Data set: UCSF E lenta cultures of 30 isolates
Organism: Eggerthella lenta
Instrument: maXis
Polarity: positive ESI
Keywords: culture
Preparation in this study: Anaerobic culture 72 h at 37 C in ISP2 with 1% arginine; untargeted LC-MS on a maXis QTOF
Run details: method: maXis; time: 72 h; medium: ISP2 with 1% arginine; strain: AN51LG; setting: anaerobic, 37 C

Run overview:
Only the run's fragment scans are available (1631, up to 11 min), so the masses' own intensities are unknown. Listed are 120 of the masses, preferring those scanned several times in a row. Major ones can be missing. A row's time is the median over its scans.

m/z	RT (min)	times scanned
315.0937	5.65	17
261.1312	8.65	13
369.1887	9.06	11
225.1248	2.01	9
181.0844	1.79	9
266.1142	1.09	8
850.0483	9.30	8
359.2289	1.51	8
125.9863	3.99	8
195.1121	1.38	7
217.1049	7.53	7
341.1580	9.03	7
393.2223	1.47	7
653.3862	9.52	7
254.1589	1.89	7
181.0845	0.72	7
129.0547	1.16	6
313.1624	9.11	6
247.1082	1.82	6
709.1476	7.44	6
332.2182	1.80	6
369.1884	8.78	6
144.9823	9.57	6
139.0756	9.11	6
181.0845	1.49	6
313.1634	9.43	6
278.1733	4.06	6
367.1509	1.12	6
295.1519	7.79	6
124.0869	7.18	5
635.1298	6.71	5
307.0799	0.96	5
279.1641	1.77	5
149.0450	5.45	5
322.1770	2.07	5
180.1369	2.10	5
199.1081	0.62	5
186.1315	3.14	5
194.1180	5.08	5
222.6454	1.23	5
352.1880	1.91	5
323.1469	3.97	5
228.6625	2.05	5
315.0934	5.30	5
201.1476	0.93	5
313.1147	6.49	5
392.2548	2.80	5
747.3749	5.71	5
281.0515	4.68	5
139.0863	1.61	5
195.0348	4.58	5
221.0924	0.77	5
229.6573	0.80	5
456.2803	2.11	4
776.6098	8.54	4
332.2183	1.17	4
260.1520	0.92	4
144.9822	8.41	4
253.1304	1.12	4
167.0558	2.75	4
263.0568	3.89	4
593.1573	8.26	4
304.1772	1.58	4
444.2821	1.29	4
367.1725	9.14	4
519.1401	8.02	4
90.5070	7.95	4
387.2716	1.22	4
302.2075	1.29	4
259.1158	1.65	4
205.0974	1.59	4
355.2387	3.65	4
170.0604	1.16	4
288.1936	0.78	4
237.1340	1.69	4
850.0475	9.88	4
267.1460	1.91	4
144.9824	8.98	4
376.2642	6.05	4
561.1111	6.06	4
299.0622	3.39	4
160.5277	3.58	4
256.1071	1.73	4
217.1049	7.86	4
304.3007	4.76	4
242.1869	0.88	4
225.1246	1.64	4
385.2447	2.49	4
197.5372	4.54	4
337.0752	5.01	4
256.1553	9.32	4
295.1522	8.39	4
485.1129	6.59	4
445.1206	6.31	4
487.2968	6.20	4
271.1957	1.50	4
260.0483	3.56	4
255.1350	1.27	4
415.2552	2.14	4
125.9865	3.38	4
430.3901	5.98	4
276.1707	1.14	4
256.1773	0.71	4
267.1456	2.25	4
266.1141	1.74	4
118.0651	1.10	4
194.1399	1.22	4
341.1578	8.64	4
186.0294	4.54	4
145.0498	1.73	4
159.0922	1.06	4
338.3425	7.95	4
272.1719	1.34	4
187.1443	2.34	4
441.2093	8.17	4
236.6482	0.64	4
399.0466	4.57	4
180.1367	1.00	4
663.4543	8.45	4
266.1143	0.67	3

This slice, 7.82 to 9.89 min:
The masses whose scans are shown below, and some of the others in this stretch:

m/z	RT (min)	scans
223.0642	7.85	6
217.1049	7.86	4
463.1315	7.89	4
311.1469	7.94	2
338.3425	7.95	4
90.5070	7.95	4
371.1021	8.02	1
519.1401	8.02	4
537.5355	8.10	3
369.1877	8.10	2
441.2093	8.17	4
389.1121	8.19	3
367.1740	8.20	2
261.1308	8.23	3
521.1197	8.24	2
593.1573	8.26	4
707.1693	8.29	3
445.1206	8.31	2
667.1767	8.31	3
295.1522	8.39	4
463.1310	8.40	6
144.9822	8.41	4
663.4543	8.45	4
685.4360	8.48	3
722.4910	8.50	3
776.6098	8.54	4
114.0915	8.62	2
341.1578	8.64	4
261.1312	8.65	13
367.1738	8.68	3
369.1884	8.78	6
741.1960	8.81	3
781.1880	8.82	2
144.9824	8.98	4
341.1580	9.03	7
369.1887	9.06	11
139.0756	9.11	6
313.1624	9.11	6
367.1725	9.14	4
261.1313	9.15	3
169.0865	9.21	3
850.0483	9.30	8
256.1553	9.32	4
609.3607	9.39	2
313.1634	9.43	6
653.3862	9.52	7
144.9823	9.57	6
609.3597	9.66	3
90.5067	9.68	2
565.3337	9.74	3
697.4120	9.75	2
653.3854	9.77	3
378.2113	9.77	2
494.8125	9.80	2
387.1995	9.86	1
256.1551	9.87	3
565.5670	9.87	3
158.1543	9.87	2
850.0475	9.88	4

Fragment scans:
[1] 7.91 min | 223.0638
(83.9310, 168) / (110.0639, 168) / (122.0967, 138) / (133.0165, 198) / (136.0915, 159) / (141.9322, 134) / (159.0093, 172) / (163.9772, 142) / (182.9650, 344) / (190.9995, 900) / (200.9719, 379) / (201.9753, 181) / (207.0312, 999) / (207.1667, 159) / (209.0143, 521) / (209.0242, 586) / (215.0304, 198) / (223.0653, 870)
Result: By mass alone: 122.0967 C8H12N+. Formula: undetermined. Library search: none.

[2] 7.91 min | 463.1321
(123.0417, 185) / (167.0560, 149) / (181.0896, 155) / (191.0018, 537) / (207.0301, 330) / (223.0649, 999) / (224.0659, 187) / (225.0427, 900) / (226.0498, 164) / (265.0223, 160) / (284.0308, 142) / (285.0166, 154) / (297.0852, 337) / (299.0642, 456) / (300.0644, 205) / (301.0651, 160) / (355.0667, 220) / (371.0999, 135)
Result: Likely siloxane background ion. Estimated probability 0.92.

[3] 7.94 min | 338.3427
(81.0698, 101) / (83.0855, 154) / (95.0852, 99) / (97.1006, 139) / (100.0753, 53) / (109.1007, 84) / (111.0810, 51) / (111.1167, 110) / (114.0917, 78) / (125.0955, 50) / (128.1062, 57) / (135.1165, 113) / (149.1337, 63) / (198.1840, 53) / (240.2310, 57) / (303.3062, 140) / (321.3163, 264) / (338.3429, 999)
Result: C22H43NO, seen as [M+H]+: FA 22:1 amide.
Peaks:
81.0698 C6H9+
83.0855 C6H11+
95.0852 C7H11+
97.1006 C7H13+
100.0753 C5H10NO+
109.1007 C8H13+
111.0810 C7H11O+
111.1167 C8H15+
114.0917 C6H12NO+
125.0955 C8H13O+
135.1165 C10H15+
149.1337 C11H17+
303.3062 C22H39+
321.3163 C22H41O+
338.3429 precursor

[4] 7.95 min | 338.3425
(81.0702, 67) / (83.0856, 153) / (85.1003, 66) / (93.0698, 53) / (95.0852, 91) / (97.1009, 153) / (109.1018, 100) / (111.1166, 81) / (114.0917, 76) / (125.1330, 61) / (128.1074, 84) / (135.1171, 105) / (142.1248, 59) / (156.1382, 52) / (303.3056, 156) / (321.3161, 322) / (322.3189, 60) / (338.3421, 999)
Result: Lipid FA 22:1 amide (C22H43NO, [M+H]+), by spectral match. The chain is known only by its carbons and double bonds.
Peaks:
81.0702 C6H9+
83.0856 C6H11+
93.0698 C7H9+
95.0852 C7H11+
97.1009 C7H13+
109.1018 C8H13+
111.1166 C8H15+
114.0917 C6H12NO+
125.1330 C9H17+
128.1074 C7H14NO+
135.1171 C10H15+
156.1382 C9H18NO+
303.3056 C22H39+
321.3161 C22H41O+
338.3421 precursor

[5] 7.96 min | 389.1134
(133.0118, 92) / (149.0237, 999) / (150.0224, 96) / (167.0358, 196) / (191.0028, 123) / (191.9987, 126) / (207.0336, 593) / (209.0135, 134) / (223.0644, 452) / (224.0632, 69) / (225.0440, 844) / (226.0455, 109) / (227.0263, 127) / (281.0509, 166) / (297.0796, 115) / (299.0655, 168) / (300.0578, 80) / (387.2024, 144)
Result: Formula: undetermined. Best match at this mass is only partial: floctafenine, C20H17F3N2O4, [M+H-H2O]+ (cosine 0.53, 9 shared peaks).

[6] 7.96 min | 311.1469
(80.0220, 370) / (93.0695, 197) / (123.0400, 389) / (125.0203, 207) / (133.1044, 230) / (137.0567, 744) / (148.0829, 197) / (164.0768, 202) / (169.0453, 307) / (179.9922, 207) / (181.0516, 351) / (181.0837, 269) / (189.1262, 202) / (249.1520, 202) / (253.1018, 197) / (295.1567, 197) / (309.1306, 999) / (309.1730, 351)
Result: Best ion formula, uncertain: C14H24NaO6+. This scan alone may not settle the call. Much of the strong signal is not assigned to this ion.

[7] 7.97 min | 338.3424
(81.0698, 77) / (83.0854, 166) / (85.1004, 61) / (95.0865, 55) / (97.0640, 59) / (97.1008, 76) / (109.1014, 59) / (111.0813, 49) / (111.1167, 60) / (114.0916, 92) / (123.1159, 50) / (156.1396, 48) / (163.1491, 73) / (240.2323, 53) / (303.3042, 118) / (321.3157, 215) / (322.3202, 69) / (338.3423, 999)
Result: Lipid FA 22:1 amide (C22H43NO, [M+H]+), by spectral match. Double-bond position and branching are not determined.
Peaks:
81.0698 C6H9+
83.0854 C6H11+
85.1004 C6H13+
95.0865 C7H11+
97.0640 C6H9O+
97.1008 C7H13+
109.1014 C8H13+
111.0813 C7H11O+
111.1167 C8H15+
114.0916 C6H12NO+
156.1396 C9H18NO+
163.1491 C12H19+
240.2323 C15H30NO+
303.3042 C22H39+
321.3157 C22H41O+
338.3423 precursor

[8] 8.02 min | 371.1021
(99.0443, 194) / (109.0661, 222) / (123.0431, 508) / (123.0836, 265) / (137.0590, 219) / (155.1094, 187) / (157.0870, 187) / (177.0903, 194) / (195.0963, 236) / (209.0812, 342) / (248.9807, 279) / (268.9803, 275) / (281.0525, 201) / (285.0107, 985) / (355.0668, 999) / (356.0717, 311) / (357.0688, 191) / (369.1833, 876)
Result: By mass alone: 157.0870 C8H13O3+. Formula: undetermined. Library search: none.

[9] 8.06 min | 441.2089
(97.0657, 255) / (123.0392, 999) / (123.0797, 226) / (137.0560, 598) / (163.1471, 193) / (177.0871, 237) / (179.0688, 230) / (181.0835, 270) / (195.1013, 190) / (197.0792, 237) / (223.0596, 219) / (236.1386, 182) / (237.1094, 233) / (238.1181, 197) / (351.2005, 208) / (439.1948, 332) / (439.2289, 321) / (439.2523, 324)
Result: By mass alone: 97.0657 C6H9O+. Formula: undetermined. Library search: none.

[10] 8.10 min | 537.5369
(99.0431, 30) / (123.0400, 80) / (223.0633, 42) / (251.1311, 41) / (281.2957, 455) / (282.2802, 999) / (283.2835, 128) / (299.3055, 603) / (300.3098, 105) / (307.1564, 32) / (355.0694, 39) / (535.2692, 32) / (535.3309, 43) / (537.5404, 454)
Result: Tentatively N-[2-(hexadecanoylamino)ethyl]hexadecanamide, CCCCCCCCCCCCCCCC(=O)NCCNC(=O)CCCCCCCCCCCCCCC or a related isomer (C34H68N2O2, [M+H]+). Estimated probability 0.65.
Peaks:
281.2957 C18H37N2+
282.2802 C18H36NO+
299.3055 C18H39N2O+
537.5404 precursor

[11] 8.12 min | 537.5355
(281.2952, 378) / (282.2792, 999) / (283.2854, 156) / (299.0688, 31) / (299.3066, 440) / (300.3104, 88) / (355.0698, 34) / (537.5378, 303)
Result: Tentatively N-[2-(hexadecanoylamino)ethyl]hexadecanamide, CCCCCCCCCCCCCCCC(=O)NCCNC(=O)CCCCCCCCCCCCCCC or a related isomer (C34H68N2O2, [M+H]+). Estimated probability 0.66. Class: Fatty Acyls.
Peaks:
281.2952 C18H37N2+
282.2792 C18H36NO+
299.3066 C18H39N2O+
537.5378 precursor

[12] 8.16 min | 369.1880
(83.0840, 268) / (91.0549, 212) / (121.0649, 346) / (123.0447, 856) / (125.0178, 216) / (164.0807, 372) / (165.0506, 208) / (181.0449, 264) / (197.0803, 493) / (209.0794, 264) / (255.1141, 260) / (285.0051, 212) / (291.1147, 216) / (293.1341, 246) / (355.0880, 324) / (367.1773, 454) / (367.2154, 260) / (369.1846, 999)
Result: By mass alone: 123.0447 C7H7O2+, 91.0549 C7H7+. Possible markers: 91.0549 (benzyl or tropylium). Formula: undetermined. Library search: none.

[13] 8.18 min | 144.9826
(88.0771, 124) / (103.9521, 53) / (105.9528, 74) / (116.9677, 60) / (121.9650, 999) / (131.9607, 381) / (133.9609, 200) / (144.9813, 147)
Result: Likely inorganic or metal-containing ion. Estimated probability 0.80.

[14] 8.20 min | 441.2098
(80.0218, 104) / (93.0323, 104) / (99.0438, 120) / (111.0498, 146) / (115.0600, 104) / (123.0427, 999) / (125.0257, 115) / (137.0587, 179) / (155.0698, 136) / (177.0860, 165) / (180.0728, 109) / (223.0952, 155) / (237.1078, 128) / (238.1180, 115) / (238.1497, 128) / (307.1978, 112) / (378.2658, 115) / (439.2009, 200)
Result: Formula: undetermined. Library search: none.

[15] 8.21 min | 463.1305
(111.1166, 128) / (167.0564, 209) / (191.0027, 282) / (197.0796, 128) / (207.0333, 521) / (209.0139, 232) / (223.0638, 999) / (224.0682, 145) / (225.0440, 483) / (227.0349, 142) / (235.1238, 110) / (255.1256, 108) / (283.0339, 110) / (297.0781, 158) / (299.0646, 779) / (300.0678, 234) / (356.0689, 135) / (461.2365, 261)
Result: By mass alone: 111.1166 C8H15+. Formula: undetermined. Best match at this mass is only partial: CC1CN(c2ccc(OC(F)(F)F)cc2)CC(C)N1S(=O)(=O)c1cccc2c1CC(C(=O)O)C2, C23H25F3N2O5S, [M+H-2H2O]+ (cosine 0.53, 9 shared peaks).

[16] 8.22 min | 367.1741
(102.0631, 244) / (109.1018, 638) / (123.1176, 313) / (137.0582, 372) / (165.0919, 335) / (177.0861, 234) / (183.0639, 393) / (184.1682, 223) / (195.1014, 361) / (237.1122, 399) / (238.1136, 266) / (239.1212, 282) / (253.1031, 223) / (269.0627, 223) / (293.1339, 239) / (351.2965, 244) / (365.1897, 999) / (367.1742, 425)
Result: Best ion formula, uncertain: C19H27O7+. This spectrum alone may not be enough to confirm it.

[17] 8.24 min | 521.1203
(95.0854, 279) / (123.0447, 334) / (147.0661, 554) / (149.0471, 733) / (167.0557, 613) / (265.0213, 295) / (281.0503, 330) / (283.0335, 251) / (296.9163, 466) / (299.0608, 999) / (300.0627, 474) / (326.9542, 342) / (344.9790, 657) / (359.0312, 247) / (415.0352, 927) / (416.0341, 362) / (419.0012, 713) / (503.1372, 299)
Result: By mass alone: 123.0447 C7H7O2+, 95.0854 C7H11+. Formula: undetermined. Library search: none.

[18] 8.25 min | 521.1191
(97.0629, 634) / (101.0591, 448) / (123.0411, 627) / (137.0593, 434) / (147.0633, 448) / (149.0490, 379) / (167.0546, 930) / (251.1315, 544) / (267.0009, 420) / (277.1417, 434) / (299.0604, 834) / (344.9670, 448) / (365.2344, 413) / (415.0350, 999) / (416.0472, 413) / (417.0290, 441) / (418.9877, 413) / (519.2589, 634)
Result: Formula: undetermined. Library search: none.

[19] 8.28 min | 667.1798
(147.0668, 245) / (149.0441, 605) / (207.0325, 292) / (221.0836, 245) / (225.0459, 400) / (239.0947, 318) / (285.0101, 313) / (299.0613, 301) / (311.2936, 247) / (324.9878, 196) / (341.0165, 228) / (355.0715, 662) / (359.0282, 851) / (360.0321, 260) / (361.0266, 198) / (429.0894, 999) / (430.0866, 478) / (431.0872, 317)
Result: Likely siloxane background ion. Estimated probability 0.95.

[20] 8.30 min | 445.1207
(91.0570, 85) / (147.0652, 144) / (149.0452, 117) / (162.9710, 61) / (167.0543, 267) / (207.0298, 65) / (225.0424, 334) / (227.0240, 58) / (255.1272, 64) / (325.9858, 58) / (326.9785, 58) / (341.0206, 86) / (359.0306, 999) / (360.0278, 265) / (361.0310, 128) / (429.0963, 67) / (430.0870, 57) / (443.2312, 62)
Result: Likely siloxane background ion. Estimated probability 0.95.

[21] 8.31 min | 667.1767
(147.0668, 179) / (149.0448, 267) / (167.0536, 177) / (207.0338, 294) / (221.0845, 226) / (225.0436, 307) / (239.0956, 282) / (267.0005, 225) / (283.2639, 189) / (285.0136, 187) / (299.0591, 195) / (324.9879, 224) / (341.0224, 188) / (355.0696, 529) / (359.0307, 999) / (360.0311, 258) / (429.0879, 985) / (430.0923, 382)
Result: Likely siloxane background ion. Estimated probability 0.95.

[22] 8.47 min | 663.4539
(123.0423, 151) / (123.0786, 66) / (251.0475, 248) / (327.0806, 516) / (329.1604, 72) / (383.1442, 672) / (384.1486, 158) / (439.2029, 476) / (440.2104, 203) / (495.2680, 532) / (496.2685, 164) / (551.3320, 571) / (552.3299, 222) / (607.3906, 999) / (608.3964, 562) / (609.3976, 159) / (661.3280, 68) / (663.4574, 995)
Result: C42H63O4P, seen as [M+H]+; assigned to Tris(2,4-di-tert-butylphenyl)phosphate, CC(C)(C)c1ccc(OP(=O)(Oc2ccc(C(C)(C)C)cc2C(C)(C)C)Oc2ccc(C(C)(C)C)cc2C(C)(C)C)c(C(C)(C)C)c1. Estimated probability 1.00.
Peaks:
251.0475 C12H12O4P+
439.2029 C26H32O4P+
440.2104 C26H33O4P+•
495.2680 C30H40O4P+
551.3320 C34H48O4P+
607.3906 C38H56O4P+
608.3964 C38H57O4P+•
663.4574 precursor
Ranked candidates for C42H63O4P [M+H]+:
Tris(2,4-di-tert-butylphenyl)phosphate, CC(C)(C)c1ccc(OP(=O)(Oc2ccc(C(C)(C)C)cc2C(C)(C)C)Oc2ccc(C(C)(C)C)cc2C(C)(C)C)c(C(C)(C)C)c1, p=100%
none of these, p=0%

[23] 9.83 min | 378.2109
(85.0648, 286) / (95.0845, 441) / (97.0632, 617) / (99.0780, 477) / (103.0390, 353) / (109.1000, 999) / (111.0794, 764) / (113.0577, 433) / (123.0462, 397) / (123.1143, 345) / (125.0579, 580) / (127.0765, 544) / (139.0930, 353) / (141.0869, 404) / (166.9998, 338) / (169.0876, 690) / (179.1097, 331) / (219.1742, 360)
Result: By mass alone: 127.0765 C7H11O2+, 103.0390 C4H7O3+. Formula: undetermined. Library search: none.

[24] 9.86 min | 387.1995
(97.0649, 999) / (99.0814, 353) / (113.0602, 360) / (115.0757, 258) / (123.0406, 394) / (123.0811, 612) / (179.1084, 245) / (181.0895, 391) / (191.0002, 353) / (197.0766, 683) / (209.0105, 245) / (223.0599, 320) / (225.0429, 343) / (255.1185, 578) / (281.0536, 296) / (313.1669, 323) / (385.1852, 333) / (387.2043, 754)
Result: By mass alone: 123.0811 C8H11O+, 113.0602 C6H9O2+, 99.0814 C6H11O+. Formula: undetermined. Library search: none.

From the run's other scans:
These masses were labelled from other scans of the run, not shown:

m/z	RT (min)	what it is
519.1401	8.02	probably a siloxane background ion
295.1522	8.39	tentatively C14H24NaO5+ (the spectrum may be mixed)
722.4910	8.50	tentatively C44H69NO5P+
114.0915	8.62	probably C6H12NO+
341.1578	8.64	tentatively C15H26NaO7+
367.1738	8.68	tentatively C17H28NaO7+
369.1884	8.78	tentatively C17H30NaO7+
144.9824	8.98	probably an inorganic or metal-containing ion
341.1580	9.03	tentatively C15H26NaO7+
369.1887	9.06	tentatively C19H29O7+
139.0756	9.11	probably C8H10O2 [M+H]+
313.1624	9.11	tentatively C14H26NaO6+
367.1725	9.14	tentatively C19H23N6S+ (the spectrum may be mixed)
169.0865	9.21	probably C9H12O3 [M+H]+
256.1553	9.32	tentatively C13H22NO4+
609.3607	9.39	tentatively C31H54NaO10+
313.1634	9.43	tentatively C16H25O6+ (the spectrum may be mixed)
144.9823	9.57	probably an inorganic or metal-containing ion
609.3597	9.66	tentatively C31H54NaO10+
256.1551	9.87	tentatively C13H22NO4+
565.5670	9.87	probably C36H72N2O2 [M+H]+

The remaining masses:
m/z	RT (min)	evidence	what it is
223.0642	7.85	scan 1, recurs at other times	unknown (perhaps background, or a peak's tail)
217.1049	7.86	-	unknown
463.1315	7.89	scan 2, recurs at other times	probably a siloxane background ion (perhaps background, or a peak's tail)
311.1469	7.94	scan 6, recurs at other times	tentatively C14H24NaO6+ (the spectrum may be mixed) (perhaps background, or a peak's tail)
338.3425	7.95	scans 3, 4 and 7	putatively FA 22:1 amide, C22H43NO [M+H]+, usually a lab contaminant
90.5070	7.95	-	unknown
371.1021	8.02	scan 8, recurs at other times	unknown (perhaps background, or a peak's tail)
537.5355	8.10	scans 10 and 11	tentatively N-[2-(hexadecanoylamino)ethyl]hexadecanamide or an isomer, C34H68N2O2 [M+H]+, usually a lab contaminant
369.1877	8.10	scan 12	unknown
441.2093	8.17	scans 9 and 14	unknown
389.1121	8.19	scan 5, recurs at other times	unknown (perhaps background, or a peak's tail)
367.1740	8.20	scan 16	tentatively C19H27O7+
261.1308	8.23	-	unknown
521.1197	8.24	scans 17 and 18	unknown
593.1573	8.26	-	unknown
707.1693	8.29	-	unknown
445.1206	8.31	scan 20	probably a siloxane background ion
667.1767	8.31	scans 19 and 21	probably a siloxane background ion
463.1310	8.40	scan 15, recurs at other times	unknown (perhaps background, or a peak's tail)
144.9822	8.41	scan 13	probably an inorganic or metal-containing ion
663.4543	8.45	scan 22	Tris(2,4-di-tert-butylphenyl)phosphate, C42H63O4P [M+H]+, usually a lab contaminant
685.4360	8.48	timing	probably [M+Na]+ of the molecule that gives 663.4543 (Tris(2,4-di-tert-butylphenyl)phosphate), usually a lab contaminant
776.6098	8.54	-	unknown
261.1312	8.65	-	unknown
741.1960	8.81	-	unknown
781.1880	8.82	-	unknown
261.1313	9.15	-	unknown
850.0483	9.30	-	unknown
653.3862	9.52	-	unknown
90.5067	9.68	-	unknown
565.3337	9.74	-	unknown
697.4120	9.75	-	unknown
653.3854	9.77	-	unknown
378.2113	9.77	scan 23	unknown
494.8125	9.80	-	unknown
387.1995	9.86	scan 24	unknown
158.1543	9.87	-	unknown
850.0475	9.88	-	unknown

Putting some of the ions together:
- At 8.45 min, 2 masses probably come from one molecule, Tris(2,4-di-tert-butylphenyl)phosphate (C42H63O4P), usually a lab contaminant: 663.4543 [M+H]+ and 685.4360 [M+Na]+.